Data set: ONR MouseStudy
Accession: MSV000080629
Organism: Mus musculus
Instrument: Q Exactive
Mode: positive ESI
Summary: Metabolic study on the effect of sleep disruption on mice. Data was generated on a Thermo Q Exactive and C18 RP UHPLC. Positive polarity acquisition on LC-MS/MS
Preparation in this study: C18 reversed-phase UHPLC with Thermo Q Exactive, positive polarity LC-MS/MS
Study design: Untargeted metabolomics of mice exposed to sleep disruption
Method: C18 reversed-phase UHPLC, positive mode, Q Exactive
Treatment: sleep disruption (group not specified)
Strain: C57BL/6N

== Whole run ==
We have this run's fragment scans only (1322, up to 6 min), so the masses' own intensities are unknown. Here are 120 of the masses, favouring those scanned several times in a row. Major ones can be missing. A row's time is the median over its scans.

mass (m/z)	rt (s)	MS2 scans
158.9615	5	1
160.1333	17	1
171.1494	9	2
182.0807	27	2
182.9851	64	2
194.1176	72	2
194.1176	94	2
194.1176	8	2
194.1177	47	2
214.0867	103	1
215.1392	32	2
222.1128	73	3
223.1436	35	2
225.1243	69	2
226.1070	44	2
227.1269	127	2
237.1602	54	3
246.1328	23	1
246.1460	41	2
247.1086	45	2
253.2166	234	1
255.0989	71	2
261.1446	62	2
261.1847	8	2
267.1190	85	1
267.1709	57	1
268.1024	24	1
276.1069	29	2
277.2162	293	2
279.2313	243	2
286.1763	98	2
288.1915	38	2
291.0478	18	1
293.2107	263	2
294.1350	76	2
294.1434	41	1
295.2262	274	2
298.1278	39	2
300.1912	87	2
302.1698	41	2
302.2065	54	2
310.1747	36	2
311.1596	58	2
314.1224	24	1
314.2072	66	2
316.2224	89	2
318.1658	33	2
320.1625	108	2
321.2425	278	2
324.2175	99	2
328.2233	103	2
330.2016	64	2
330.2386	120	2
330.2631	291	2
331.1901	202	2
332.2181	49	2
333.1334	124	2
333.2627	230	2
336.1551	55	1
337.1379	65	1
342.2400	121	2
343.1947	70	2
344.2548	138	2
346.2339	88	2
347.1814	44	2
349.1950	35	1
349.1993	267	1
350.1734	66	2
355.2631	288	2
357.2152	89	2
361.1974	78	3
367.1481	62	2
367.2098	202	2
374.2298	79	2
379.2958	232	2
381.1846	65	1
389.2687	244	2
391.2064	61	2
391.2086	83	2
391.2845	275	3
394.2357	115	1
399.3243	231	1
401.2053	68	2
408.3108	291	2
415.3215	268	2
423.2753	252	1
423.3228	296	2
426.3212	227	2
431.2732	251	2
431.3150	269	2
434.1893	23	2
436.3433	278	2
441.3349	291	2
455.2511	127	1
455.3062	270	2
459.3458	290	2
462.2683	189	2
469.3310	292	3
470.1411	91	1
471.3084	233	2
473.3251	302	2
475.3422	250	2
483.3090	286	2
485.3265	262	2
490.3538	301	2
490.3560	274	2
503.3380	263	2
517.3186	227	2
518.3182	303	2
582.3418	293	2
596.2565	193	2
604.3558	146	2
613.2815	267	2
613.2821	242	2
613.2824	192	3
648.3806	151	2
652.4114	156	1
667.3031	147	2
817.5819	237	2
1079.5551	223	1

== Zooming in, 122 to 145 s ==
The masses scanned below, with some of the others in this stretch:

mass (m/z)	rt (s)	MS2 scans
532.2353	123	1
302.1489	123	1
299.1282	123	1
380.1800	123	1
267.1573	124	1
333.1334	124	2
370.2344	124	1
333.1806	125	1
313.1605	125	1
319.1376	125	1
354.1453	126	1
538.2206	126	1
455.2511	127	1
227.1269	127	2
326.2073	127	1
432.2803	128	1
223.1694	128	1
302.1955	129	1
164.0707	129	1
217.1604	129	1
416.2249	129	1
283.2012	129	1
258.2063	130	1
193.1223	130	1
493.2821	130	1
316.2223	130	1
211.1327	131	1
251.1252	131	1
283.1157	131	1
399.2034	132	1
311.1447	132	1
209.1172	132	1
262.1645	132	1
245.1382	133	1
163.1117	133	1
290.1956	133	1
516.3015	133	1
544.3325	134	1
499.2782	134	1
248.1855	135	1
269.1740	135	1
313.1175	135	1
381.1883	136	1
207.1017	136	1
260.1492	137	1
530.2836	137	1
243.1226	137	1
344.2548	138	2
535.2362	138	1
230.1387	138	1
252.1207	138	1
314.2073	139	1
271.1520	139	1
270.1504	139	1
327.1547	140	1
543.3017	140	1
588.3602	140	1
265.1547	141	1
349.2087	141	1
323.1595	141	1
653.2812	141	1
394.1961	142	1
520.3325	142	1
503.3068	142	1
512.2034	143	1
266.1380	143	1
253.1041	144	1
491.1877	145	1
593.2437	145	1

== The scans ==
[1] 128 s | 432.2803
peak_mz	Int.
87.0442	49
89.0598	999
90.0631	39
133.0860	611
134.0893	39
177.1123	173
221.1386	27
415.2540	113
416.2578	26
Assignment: Likely Nonaethylene glycol, OCCOCCOCCOCCOCCOCCOCCOCCOCCO (C18H38O10, [M+NH4]+). Likely class: Organooxygen compounds.
Ranked candidates for C18H38O10 [M+NH4]+:
- Nonaethylene glycol, OCCOCCOCCOCCOCCOCCOCCOCCOCCO (0.88)
- not listed (0.12)
Peak formulas, by exact mass:
- 87.0442 C4H7O2+
- 89.0598 C4H9O2+
- 133.0860 C6H13O3+
- 177.1123 C8H17O4+
- 415.2540 C18H39O10+ (NH3 lost)

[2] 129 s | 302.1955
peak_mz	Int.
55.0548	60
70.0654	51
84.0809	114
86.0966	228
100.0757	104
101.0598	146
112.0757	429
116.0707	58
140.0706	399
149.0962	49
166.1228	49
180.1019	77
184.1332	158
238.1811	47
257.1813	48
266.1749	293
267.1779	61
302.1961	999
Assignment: Ion C15H28NO5+, likely [M+H]+ of C15H27NO5; structure open. This scan alone may not settle the call.
Peak formulas, by exact mass:
- 55.0548 C4H7+
- 70.0654 C4H8N+
- 84.0809 C5H10N+
- 86.0966 C5H12N+
- 100.0757 C5H10NO+
- 101.0598 C5H9O2+
- 112.0757 C6H10NO+
- 116.0707 C5H10NO2+
- 140.0706 C7H10NO2+
- 149.0962 C10H13O+
- 166.1228 C10H16NO+
- 184.1332 C10H18NO2+
- 238.1811 C14H24NO2+ (CH2O2 + H2O lost)
- 266.1749 C15H24NO3+ (2 H2O lost)
- 302.1961 precursor

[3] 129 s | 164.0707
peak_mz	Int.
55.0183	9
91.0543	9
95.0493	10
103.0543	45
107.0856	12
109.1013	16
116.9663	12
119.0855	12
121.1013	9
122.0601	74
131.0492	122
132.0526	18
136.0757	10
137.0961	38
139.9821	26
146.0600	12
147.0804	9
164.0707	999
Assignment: Ion C9H10NO2+, likely [M+H]+ of C9H9NO2; structure open.

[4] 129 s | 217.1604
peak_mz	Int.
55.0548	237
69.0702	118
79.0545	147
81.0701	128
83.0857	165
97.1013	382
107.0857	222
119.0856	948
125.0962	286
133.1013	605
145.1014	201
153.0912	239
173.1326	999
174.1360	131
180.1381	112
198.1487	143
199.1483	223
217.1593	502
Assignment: Fragments with one fitting formula: 173.1326 C13H17+, 145.1014 C11H13+, 133.1013 C10H13+, 125.0962 C8H13O+, 119.0856 C9H11+, 107.0857 C8H11+, 97.1013 C7H13+, 83.0857 C6H11+, 81.0701 C6H9+, 79.0545 C6H7+, 69.0702 C5H9+, 55.0548 C4H7+.

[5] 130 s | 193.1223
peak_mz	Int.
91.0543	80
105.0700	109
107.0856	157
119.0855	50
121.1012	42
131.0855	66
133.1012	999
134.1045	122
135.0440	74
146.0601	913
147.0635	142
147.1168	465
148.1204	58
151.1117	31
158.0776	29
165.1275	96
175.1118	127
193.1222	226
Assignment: Likely Jasmonic acid, CCC=CCC1C(=O)CCC1CC(=O)O (C12H18O3, [M+H-H2O]+).
Ranked candidates for C12H18O3 [M+H-H2O]+:
- Jasmonic acid, CCC=CCC1C(=O)CCC1CC(=O)O (0.73)
- not listed (0.27)
Peak formulas, by exact mass:
- 91.0543 C7H7+
- 105.0700 C8H9+ (C4H8O2 lost)
- 107.0856 C8H11+ (C4H6O2 lost)
- 119.0855 C9H11+ (C3H6O2 lost)
- 121.1012 C9H13+ (C3H4O2 lost)
- 131.0855 C10H11+ (C2H6O2 lost)
- 133.1012 C10H13+ (C2H4O2 lost)
- 135.0440 C8H7O2+ (C4H10 lost)
- 147.1168 C11H15+ (CH2O2 lost)
- 165.1275 C11H17O+ (CO lost)
- 175.1118 C12H15O+ (H2O lost)
- 193.1222 precursor

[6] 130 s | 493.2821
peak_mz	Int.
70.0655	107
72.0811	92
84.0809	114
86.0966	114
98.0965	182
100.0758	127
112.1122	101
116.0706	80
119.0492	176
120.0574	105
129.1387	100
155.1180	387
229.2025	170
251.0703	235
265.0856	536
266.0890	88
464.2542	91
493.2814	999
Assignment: [M+H]+ of C28H36N4O4; a weak lead is O=C1C2c3cc(ccc3OC2c2ccc(O)cc2)C2CC(O)=NCCCN1CCCCNCCCN2 or something close to it.
Ranked candidates for C28H36N4O4 [M+H]+:
- O=C1C2c3cc(ccc3OC2c2ccc(O)cc2)C2CC(O)=NCCCN1CCCCNCCCN2 (0.35)
- O=C1CC2NCCCNCCCCN(CCCN1)C(=O)C=Cc1ccc(O)c(c1)Oc1ccc2cc1 (0.12)
- O=C1CC2NCCCNCCCCN(CCCN1)C(=O)C1c3c(cccc32)OC1c1ccc(O)cc1 (0.11)
- O=C1CC2NCCCCNCCCN(CCCN1)C(=O)C1c3cc2ccc3OC1c1ccc(O)cc1 (0.06)
- not listed (0.36)
Peak formulas, by exact mass:
- 70.0655 C4H8N+
- 72.0811 C4H10N+
- 84.0809 C5H10N+
- 86.0966 C5H12N+
- 98.0965 C6H12N+
- 100.0758 C5H10NO+
- 112.1122 C7H14N+
- 116.0706 C5H10NO2+
- 119.0492 C8H7O+
- 120.0574 C8H8O+•
- 129.1387 C7H17N2+
- 155.1180 C8H15N2O+
- 229.2025 C11H25N4O+
- 251.0703 C16H11O3+
- 265.0856 C17H13O3+
- 464.2542 C27H34N3O4+ (CH3N lost)
- 493.2814 precursor

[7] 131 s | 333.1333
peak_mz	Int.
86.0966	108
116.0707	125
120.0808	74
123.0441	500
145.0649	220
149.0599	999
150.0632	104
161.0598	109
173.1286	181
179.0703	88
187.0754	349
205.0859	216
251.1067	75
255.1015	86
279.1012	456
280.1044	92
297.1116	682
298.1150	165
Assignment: Mass differences fit 2 H2O to 297.1116, 3 H2O to 279.1012, C6H10O4 to 187.0754. Fragments with one fitting formula: 173.1286 C8H17N2O2+, 123.0441 C7H7O2+, 120.0808 C8H10N+, 116.0707 C5H10NO2+, 86.0966 C5H12N+.

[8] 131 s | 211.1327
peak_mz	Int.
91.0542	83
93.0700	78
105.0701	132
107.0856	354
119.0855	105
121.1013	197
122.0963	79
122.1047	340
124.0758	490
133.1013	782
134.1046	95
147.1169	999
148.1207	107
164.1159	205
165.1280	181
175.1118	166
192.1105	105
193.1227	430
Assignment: Comes out with scan 5, and together they fit one molecule, C12H18O3, as [M+H-H2O]+ there and [M+H]+ here. A weak lead: FA 12:3;O, C12H18O3, [M+H]+.
Peak formulas, by exact mass:
- 91.0542 C7H7+
- 93.0700 C7H9+
- 105.0701 C8H9+
- 107.0856 C8H11+
- 119.0855 C9H11+ (C3H8O3 lost)
- 121.1013 C9H13+ (C3H6O3 lost)
- 133.1013 C10H13+ (C2H6O3 lost)
- 147.1169 C11H15+ (CH2O2 + H2O lost)
- 165.1280 C11H17O+ (CH2O2 lost)
- 175.1118 C12H15O+ (2 H2O lost)
- 193.1227 C12H17O2+ (H2O lost)

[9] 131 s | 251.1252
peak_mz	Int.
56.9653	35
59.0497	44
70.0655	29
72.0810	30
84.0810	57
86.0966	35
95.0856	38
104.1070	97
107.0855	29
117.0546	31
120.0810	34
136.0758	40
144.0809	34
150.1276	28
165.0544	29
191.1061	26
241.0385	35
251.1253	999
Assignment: Fragments with one fitting formula: 144.0809 C10H10N+, 120.0810 C8H10N+, 117.0546 C5H9O3+, 107.0855 C8H11+, 104.1070 C5H14NO+, 95.0856 C7H11+, 86.0966 C5H12N+, 84.0810 C5H10N+, 72.0810 C4H10N+, 70.0655 C4H8N+, 59.0497 C3H7O+. Often a marker: 120.0810 (phenylalanine immonium), 104.1070 (choline), 86.0966 (leucine or isoleucine immonium); isomers are possible.

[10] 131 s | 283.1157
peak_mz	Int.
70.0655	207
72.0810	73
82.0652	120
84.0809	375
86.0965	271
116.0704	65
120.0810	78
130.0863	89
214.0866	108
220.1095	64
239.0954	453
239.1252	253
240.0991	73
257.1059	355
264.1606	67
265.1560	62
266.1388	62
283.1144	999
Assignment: Mass differences fit CO2 to 239.1252. Fragments with one fitting formula: 130.0863 C6H12NO2+, 120.0810 C8H10N+, 116.0704 C5H10NO2+, 86.0965 C5H12N+, 84.0809 C5H10N+, 82.0652 C5H8N+, 72.0810 C4H10N+, 70.0655 C4H8N+. Often a marker: 120.0810 (phenylalanine immonium), 86.0965 (leucine or isoleucine immonium), 84.0809 (lysine or pipecolate immonium); isomers are possible.

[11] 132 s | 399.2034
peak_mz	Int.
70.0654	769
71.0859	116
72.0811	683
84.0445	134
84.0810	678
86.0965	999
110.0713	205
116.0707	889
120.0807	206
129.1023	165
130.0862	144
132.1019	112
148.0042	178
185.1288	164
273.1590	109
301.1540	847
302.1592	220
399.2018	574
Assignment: Fragments with one fitting formula: 129.1023 C6H13N2O+, 120.0807 C8H10N+, 116.0707 C5H10NO2+, 110.0713 C5H8N3+, 86.0965 C5H12N+, 84.0810 C5H10N+, 84.0445 C4H6NO+, 72.0811 C4H10N+, 71.0859 C5H11+, 70.0654 C4H8N+. Often a marker: 120.0807 (phenylalanine immonium), 110.0713 (histidine immonium), 86.0965 (leucine or isoleucine immonium); isomers are possible. Tentative formulas, best first: C21H27N4O4+ 0.22.

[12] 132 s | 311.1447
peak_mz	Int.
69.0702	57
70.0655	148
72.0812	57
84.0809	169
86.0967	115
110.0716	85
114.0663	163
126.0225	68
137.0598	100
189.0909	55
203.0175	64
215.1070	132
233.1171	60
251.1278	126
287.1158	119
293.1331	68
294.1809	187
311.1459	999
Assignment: Fragments with one fitting formula: 86.0967 C5H12N+, 84.0809 C5H10N+, 72.0812 C4H10N+, 70.0655 C4H8N+, 69.0702 C5H9+. Often a marker: 86.0967 (leucine or isoleucine immonium), 84.0809 (lysine or pipecolate immonium), 70.0655 (proline immonium); isomers are possible.

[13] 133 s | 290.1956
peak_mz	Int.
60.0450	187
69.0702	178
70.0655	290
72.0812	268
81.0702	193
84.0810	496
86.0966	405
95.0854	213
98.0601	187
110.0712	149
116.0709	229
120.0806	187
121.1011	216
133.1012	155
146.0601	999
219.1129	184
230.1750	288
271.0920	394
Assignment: Tentative composition C14H28NO5+. Another ion of the same compound would help confirm this.
Peak formulas, by exact mass:
- 60.0450 C2H6NO+
- 69.0702 C5H9+
- 70.0655 C4H8N+
- 72.0812 C4H10N+
- 81.0702 C6H9+
- 84.0810 C5H10N+
- 86.0966 C5H12N+
- 95.0854 C7H11+
- 98.0601 C5H8NO+
- 116.0709 C5H10NO2+
- 120.0806 C8H10N+
- 121.1011 C9H13+
- 133.1012 C10H13+
- 146.0601 C9H8NO+
- 230.1750 C12H24NO3+ (C2H4O2 lost)

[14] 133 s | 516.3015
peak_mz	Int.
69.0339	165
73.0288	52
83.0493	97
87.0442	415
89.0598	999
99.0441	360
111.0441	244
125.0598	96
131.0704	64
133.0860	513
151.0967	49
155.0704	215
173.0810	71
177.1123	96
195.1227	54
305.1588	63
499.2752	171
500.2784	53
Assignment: Tentative composition C22H46NO12+.
Ranked candidates for C22H42O12 [M+NH4]+:
- OCCOCCOCCOCCOC1COC2C(OCCOCCOCCOCCO)COC12 (0.28)
- O=C(CCCCC(=O)OCCOCCOCCOCCO)OCCOCCOCCOCCO (0.06)
- OCCOCCOCCOCCOCCOC1COC2C(OCCOCCOCCO)COC12 (in silico) (0.03)
- not listed (0.63)
Peak formulas, by exact mass:
- 69.0339 C4H5O+
- 73.0288 C3H5O2+
- 83.0493 C5H7O+
- 87.0442 C4H7O2+
- 89.0598 C4H9O2+
- 99.0441 C5H7O2+
- 111.0441 C6H7O2+
- 125.0598 C7H9O2+
- 131.0704 C6H11O3+
- 133.0860 C6H13O3+
- 151.0967 C6H15O4+
- 155.0704 C8H11O3+
- 173.0810 C8H13O4+
- 177.1123 C8H17O4+
- 195.1227 C8H19O5+
- 499.2752 C22H43O12+ (NH3 lost)

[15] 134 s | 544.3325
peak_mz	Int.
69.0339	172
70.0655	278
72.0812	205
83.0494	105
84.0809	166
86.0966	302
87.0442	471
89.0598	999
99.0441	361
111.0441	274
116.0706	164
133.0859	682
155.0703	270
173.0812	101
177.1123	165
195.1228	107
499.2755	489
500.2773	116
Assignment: Tentative composition C24H50NO12+.
Peak formulas, by exact mass:
- 69.0339 C4H5O+
- 83.0494 C5H7O+
- 87.0442 C4H7O2+
- 89.0598 C4H9O2+
- 99.0441 C5H7O2+
- 111.0441 C6H7O2+
- 133.0859 C6H13O3+
- 155.0703 C8H11O3+
- 173.0812 C8H13O4+
- 177.1123 C8H17O4+
- 195.1228 C8H19O5+
- 499.2755 C22H43O12+ (C2H7N lost)

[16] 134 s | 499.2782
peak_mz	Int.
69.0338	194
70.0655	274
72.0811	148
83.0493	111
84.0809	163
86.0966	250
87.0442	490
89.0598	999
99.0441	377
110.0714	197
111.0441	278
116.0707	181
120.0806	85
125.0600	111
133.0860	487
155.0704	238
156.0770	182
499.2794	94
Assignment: Fragments with one fitting formula: 155.0704 C8H11O3+, 133.0860 C6H13O3+, 125.0600 C7H9O2+, 120.0806 C8H10N+, 116.0707 C5H10NO2+, 111.0441 C6H7O2+, 99.0441 C5H7O2+, 89.0598 C4H9O2+, 87.0442 C4H7O2+, 86.0966 C5H12N+, 84.0809 C5H10N+, 83.0493 C5H7O+, 72.0811 C4H10N+, 70.0655 C4H8N+, 69.0338 C4H5O+. Often a marker: 133.0860 (polyethylene glycol unit), 89.0598 (polyethylene glycol unit), 86.0966 (leucine or isoleucine immonium); isomers are possible.

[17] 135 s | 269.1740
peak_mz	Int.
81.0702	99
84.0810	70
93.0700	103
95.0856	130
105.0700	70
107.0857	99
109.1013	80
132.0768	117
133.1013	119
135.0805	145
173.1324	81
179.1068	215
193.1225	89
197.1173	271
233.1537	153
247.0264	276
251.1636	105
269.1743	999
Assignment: Mass differences fit H2O to 251.1636, 2 H2O to 233.1537. Fragments with one fitting formula: 135.0805 C9H11O+, 133.1013 C10H13+, 109.1013 C8H13+, 107.0857 C8H11+, 105.0700 C8H9+, 95.0856 C7H11+, 93.0700 C7H9+, 84.0810 C5H10N+, 81.0702 C6H9+. Often a marker: 84.0810 (lysine or pipecolate immonium); isomers are possible.

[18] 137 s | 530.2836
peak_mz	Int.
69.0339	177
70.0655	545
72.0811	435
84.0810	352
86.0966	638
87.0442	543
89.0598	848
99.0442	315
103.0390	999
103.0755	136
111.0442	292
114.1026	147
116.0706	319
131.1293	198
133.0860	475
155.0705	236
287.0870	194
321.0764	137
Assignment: Tentative composition C22H44NO13+. This scan alone may not settle the call.
Peak formulas, by exact mass:
- 69.0339 C4H5O+
- 87.0442 C4H7O2+
- 89.0598 C4H9O2+
- 99.0442 C5H7O2+
- 103.0390 C4H7O3+
- 103.0755 C5H11O2+
- 111.0442 C6H7O2+
- 133.0860 C6H13O3+
- 155.0705 C8H11O3+

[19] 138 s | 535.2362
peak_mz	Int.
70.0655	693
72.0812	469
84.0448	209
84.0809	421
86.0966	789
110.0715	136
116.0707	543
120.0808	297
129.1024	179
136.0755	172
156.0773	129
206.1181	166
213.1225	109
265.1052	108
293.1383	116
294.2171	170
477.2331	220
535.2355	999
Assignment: Fragments with one fitting formula: 129.1024 C6H13N2O+, 120.0808 C8H10N+, 116.0707 C5H10NO2+, 86.0966 C5H12N+, 84.0809 C5H10N+, 84.0448 C4H6NO+, 72.0812 C4H10N+, 70.0655 C4H8N+. Often a marker: 120.0808 (phenylalanine immonium), 86.0966 (leucine or isoleucine immonium), 84.0809 (lysine or pipecolate immonium); isomers are possible.

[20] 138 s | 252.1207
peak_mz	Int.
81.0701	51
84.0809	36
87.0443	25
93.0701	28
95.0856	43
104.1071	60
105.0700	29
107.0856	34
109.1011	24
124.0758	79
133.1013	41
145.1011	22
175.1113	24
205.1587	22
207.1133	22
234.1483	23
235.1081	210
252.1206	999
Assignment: Composition C11H19NNaO4+; not identified further. Another ion of the same compound would help confirm this.
Peak formulas, by exact mass:
- 81.0701 C6H9+
- 84.0809 C5H10N+
- 87.0443 C4H7O2+
- 93.0701 C7H9+
- 95.0856 C7H11+
- 104.1071 C5H14NO+
- 105.0700 C8H9+
- 107.0856 C8H11+
- 109.1011 C8H13+
- 124.0758 C7H10NO+
- 133.1013 C10H13+
- 252.1206 precursor

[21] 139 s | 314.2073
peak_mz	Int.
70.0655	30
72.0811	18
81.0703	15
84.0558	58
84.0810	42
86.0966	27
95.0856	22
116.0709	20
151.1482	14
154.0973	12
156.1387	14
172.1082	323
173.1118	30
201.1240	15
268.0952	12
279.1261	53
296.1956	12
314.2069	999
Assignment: Tentative composition C15H28N3O4+.
Ranked candidates for C15H27N3O4 [M+H]+:
- CC(C)=CCCC(C(=O)O)C1CN(CC(O)CCO)C(=N)N1 (0.35)
- not listed (0.65)
Peak formulas, by exact mass:
- 70.0655 C4H8N+
- 72.0811 C4H10N+
- 81.0703 C6H9+
- 84.0558 C3H6N3+
- 84.0810 C5H10N+
- 86.0966 C5H12N+
- 95.0856 C7H11+
- 116.0709 C5H10NO2+
- 151.1482 C11H19+
- 156.1387 C9H18NO+
- 172.1082 C7H14N3O2+
- 201.1240 C9H17N2O3+
- 314.2069 precursor

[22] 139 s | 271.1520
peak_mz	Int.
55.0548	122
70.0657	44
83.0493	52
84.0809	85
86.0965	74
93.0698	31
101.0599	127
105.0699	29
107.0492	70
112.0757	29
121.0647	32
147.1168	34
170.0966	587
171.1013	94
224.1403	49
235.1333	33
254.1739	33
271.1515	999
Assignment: Tentative composition C17H20NO2+. The selected precursor is its M+1 isotope peak.

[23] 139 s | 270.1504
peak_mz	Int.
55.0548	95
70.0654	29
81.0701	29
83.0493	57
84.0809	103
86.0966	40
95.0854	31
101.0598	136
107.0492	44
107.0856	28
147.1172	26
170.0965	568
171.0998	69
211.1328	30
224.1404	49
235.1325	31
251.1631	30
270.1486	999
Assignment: Tentative composition C17H20NO2+.
Ranked candidates for C17H20NO2 [M]+:
- O=C(O)CCCC[n+]1ccc(Cc2ccccc2)cc1 (in silico) (0.06)
- O=C(O)CCCC[n+]1cccc(Cc2ccccc2)c1 (in silico) (0.06)
- not listed (0.88)
Peak formulas, by exact mass:
- 55.0548 C4H7+
- 70.0654 C4H8N+
- 81.0701 C6H9+
- 83.0493 C5H7O+
- 84.0809 C5H10N+
- 86.0966 C5H12N+
- 95.0854 C7H11+
- 101.0598 C5H9O2+
- 107.0492 C7H7O+
- 107.0856 C8H11+
- 147.1172 C11H15+
- 170.0965 C12H12N+
- 270.1486 precursor

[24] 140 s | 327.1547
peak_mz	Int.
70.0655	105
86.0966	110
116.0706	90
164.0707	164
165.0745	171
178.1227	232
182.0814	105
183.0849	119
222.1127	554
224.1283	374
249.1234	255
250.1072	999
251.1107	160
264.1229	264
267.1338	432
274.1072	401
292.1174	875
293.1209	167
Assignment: Tentative composition C15H23N2O6+.
Peak formulas, by exact mass:
- 70.0655 C4H8N+
- 86.0966 C5H12N+
- 116.0706 C5H10NO2+
- 164.0707 C9H10NO2+
- 178.1227 C11H16NO+
- 182.0814 C9H12NO3+
- 222.1127 C12H16NO3+
- 224.1283 C12H18NO3+
- 249.1234 C13H17N2O3+ (C2H6O3 lost)
- 250.1072 C13H16NO4+ (C2H7NO2 lost)
- 264.1229 C14H18NO4+ (CH5NO2 lost)
- 267.1338 C13H19N2O4+ (C2H4O2 lost)
- 274.1072 C15H16NO4+ (2 H2O + NH3 lost)
- 292.1174 C15H18NO5+ (H2O + NH3 lost)

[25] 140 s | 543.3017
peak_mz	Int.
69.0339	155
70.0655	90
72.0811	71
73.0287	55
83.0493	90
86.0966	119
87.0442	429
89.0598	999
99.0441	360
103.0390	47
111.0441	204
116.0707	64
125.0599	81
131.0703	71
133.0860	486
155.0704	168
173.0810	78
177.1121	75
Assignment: Fragments with one fitting formula: 155.0704 C8H11O3+, 133.0860 C6H13O3+, 131.0703 C6H11O3+, 125.0599 C7H9O2+, 116.0707 C5H10NO2+, 111.0441 C6H7O2+, 99.0441 C5H7O2+, 89.0598 C4H9O2+, 87.0442 C4H7O2+, 86.0966 C5H12N+, 83.0493 C5H7O+, 73.0287 C3H5O2+, 72.0811 C4H10N+, 70.0655 C4H8N+, 69.0339 C4H5O+. Often a marker: 133.0860 (polyethylene glycol unit), 89.0598 (polyethylene glycol unit); isomers are possible. Tentative formulas, best first: C25H43N4O9+ 0.13.

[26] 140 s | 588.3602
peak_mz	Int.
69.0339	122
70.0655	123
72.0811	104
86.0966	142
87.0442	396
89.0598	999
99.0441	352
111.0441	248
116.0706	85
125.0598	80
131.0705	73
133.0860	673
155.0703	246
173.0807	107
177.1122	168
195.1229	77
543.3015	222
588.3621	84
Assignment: Ion C26H54NO13+, likely [M+NH4]+ of C26H50O13; structure open.
Peak formulas, by exact mass:
- 69.0339 C4H5O+
- 87.0442 C4H7O2+
- 89.0598 C4H9O2+
- 99.0441 C5H7O2+
- 111.0441 C6H7O2+
- 125.0598 C7H9O2+
- 131.0705 C6H11O3+
- 133.0860 C6H13O3+
- 155.0703 C8H11O3+
- 173.0807 C8H13O4+
- 177.1122 C8H17O4+
- 195.1229 C8H19O5+
- 543.3015 C24H47O13+ (C2H7N lost)
- 588.3621 precursor

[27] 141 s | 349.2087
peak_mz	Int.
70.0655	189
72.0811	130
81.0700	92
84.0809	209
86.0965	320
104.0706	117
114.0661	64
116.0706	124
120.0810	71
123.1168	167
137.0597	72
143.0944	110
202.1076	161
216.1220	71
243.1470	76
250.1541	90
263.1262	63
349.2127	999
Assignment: Fragments with one fitting formula: 123.1168 C9H15+, 120.0810 C8H10N+, 116.0706 C5H10NO2+, 114.0661 C4H8N3O+, 104.0706 C4H10NO2+, 86.0965 C5H12N+, 84.0809 C5H10N+, 81.0700 C6H9+, 72.0811 C4H10N+, 70.0655 C4H8N+. Often a marker: 120.0810 (phenylalanine immonium), 86.0965 (leucine or isoleucine immonium), 84.0809 (lysine or pipecolate immonium); isomers are possible. Tentative formulas, best first: C14H29N4O6+ 0.23.

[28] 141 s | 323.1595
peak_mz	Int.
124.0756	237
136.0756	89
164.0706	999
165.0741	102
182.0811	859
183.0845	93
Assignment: Tentative composition C16H23N2O5+.
Peak formulas, by exact mass:
- 124.0756 C7H10NO+
- 136.0756 C8H10NO+
- 164.0706 C9H10NO2+
- 182.0811 C9H12NO3+

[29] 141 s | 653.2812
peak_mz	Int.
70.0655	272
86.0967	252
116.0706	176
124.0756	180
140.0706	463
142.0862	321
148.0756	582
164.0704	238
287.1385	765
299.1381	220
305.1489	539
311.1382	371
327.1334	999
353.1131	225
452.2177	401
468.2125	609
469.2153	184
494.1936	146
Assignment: Fragments with one fitting formula: 116.0706 C5H10NO2+, 86.0967 C5H12N+, 70.0655 C4H8N+. Often a marker: 86.0967 (leucine or isoleucine immonium), 70.0655 (proline immonium); isomers are possible. Tentative formulas, best first: C36H40F3N2O6+ 0.28.

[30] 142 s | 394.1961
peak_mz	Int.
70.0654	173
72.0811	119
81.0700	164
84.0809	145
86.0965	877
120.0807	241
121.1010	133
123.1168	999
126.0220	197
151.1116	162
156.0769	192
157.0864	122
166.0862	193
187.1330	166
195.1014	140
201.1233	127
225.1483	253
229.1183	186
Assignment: Tentative composition C19H28N3O6+.
Ranked candidates for C19H27N3O6 [M+H]+:
- Leu-Asp-Phe, CC(C)CC(N)C(=O)NC(CC(=O)O)C(=O)NC(Cc1ccccc1)C(=O)O (0.32)
- Asp-Leu-Phe, CC(C)CC(NC(=O)C(N)CC(=O)O)C(=O)NC(Cc1ccccc1)C(=O)O (0.09)
- not listed (0.59)
Peak formulas, by exact mass:
- 70.0654 C4H8N+
- 72.0811 C4H10N+
- 81.0700 C6H9+
- 84.0809 C5H10N+
- 86.0965 C5H12N+
- 120.0807 C8H10N+
- 121.1010 C9H13+
- 123.1168 C9H15+
- 151.1116 C10H15O+
- 156.0769 C6H10N3O2+
- 157.0864 C8H13O3+
- 166.0862 C9H12NO2+
- 187.1330 C10H19O3+
- 195.1014 C11H15O3+
- 201.1233 C9H17N2O3+
- 225.1483 C13H21O3+
- 229.1183 C10H17N2O4+

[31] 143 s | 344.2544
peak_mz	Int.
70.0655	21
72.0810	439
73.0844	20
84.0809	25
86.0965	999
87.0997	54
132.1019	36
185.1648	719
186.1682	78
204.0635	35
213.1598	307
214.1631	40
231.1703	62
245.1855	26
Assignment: Ion C17H34N3O4+, likely [M+H]+ of C17H33N3O4; structure open.
Ranked candidates for C17H33N3O4 [M+H]+:
- Val-Ile-Ile, CCC(C)C(NC(=O)C(NC(=O)C(N)C(C)C)C(C)CC)C(=O)O (0.06)
- Val-Ile-Leu, CCC(C)C(NC(=O)C(N)C(C)C)C(=O)NC(CC(C)C)C(=O)O (0.04)
- Val-Leu-Ile, CCC(C)C(NC(=O)C(CC(C)C)NC(=O)C(N)C(C)C)C(=O)O (0.03)
- not listed (0.87)
Peak formulas, by exact mass:
- 72.0810 C4H10N+
- 86.0965 C5H12N+
- 185.1648 C10H21N2O+
- 213.1598 C11H21N2O2+
- 231.1703 C11H23N2O3+

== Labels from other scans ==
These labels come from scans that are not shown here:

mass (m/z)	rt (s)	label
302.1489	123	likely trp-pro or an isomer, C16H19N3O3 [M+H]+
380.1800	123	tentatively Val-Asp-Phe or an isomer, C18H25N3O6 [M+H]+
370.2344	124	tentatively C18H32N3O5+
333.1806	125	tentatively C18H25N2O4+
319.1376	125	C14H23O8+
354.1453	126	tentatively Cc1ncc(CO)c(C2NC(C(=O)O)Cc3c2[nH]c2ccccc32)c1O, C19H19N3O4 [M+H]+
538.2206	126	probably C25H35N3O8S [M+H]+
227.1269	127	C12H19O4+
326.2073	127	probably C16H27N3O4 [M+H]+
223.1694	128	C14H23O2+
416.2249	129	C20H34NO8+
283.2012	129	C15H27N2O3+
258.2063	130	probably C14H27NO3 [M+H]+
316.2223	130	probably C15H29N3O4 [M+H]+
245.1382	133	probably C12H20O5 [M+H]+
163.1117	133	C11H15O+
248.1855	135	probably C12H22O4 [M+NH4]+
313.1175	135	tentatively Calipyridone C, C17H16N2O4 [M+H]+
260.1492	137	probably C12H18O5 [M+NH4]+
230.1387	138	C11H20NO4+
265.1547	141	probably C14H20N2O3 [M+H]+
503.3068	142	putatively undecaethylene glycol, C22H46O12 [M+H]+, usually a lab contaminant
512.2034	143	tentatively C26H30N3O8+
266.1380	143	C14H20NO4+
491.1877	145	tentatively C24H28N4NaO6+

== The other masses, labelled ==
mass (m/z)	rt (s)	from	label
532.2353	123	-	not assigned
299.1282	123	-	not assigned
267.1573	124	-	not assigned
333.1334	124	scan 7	not assigned
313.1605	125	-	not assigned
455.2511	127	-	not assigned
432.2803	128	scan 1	likely Nonaethylene glycol, C18H38O10 [M+NH4]+, usually a lab contaminant
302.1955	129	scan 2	probably C15H27NO5 [M+H]+
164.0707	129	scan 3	probably C9H9NO2 [M+H]+
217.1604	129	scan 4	not assigned
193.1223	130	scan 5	likely Jasmonic acid, C12H18O3 [M+H-H2O]+
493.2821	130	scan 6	tentatively O=C1C2c3cc(ccc3OC2c2ccc(O)cc2)C2CC(O)=NCCCN1CCCCNCCCN2 or an isomer, C28H36N4O4 [M+H]+
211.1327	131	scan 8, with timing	probably [M+H]+ of the molecule that gives 193.1223 (likely Jasmonic acid)
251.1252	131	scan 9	not assigned
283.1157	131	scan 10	not assigned
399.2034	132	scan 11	not assigned
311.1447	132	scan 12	not assigned
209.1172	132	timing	probably [M+H-2H2O]+ of the molecule that gives 245.1382 (C12H20O5)
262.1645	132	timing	probably [M+NH4]+ of the molecule that gives 245.1382 (C12H20O5)
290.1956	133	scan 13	tentatively C14H28NO5+
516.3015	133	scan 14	tentatively C22H46NO12+, in a PEG-type series, so probably a contaminant
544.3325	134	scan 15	tentatively C24H50NO12+, in a PEG-type series, so probably a contaminant
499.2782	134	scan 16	not assigned
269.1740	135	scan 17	not assigned
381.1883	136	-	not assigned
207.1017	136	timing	probably [M+H-2H2O]+ of the molecule that gives 260.1492 (C12H18O5)
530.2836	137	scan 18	tentatively C22H44NO13+
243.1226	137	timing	probably [M+H]+ of the molecule that gives 260.1492 (C12H18O5)
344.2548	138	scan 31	probably C17H33N3O4 [M+H]+
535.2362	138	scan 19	not assigned
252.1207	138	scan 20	probably C11H19NNaO4+
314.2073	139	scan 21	tentatively C15H28N3O4+
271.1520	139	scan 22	perhaps an isotope peak of C17H20NO2+
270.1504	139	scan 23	tentatively C17H20NO2+
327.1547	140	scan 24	tentatively C15H23N2O6+
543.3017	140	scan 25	not assigned
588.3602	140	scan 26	probably C26H50O13 [M+NH4]+, in a PEG-type series, so probably a contaminant
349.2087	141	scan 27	not assigned
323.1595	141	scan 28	tentatively C16H23N2O5+
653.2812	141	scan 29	not assigned
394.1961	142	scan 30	tentatively C19H28N3O6+
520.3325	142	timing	probably [M+NH4]+ of the molecule that gives 503.3068 (putatively undecaethylene glycol), usually a lab contaminant
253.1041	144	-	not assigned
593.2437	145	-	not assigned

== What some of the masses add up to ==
- At 130 s, 2 masses probably come from one molecule, likely Jasmonic acid (C12H18O3): 193.1223 [M+H-H2O]+ and 211.1327 [M+H]+.
- At 133 s, 3 masses probably come from one molecule, C12H20O5: 245.1382 [M+H]+, 262.1645 [M+NH4]+ and 209.1172 [M+H-2H2O]+.
- At 137 s, 3 masses probably come from one molecule, C12H18O5: 260.1492 [M+NH4]+, 243.1226 [M+H]+ and 207.1017 [M+H-2H2O]+.
- At 142 s, 2 masses probably come from one molecule, putatively undecaethylene glycol (C22H46O12), usually a lab contaminant: 503.3068 [M+H]+ and 520.3325 [M+NH4]+.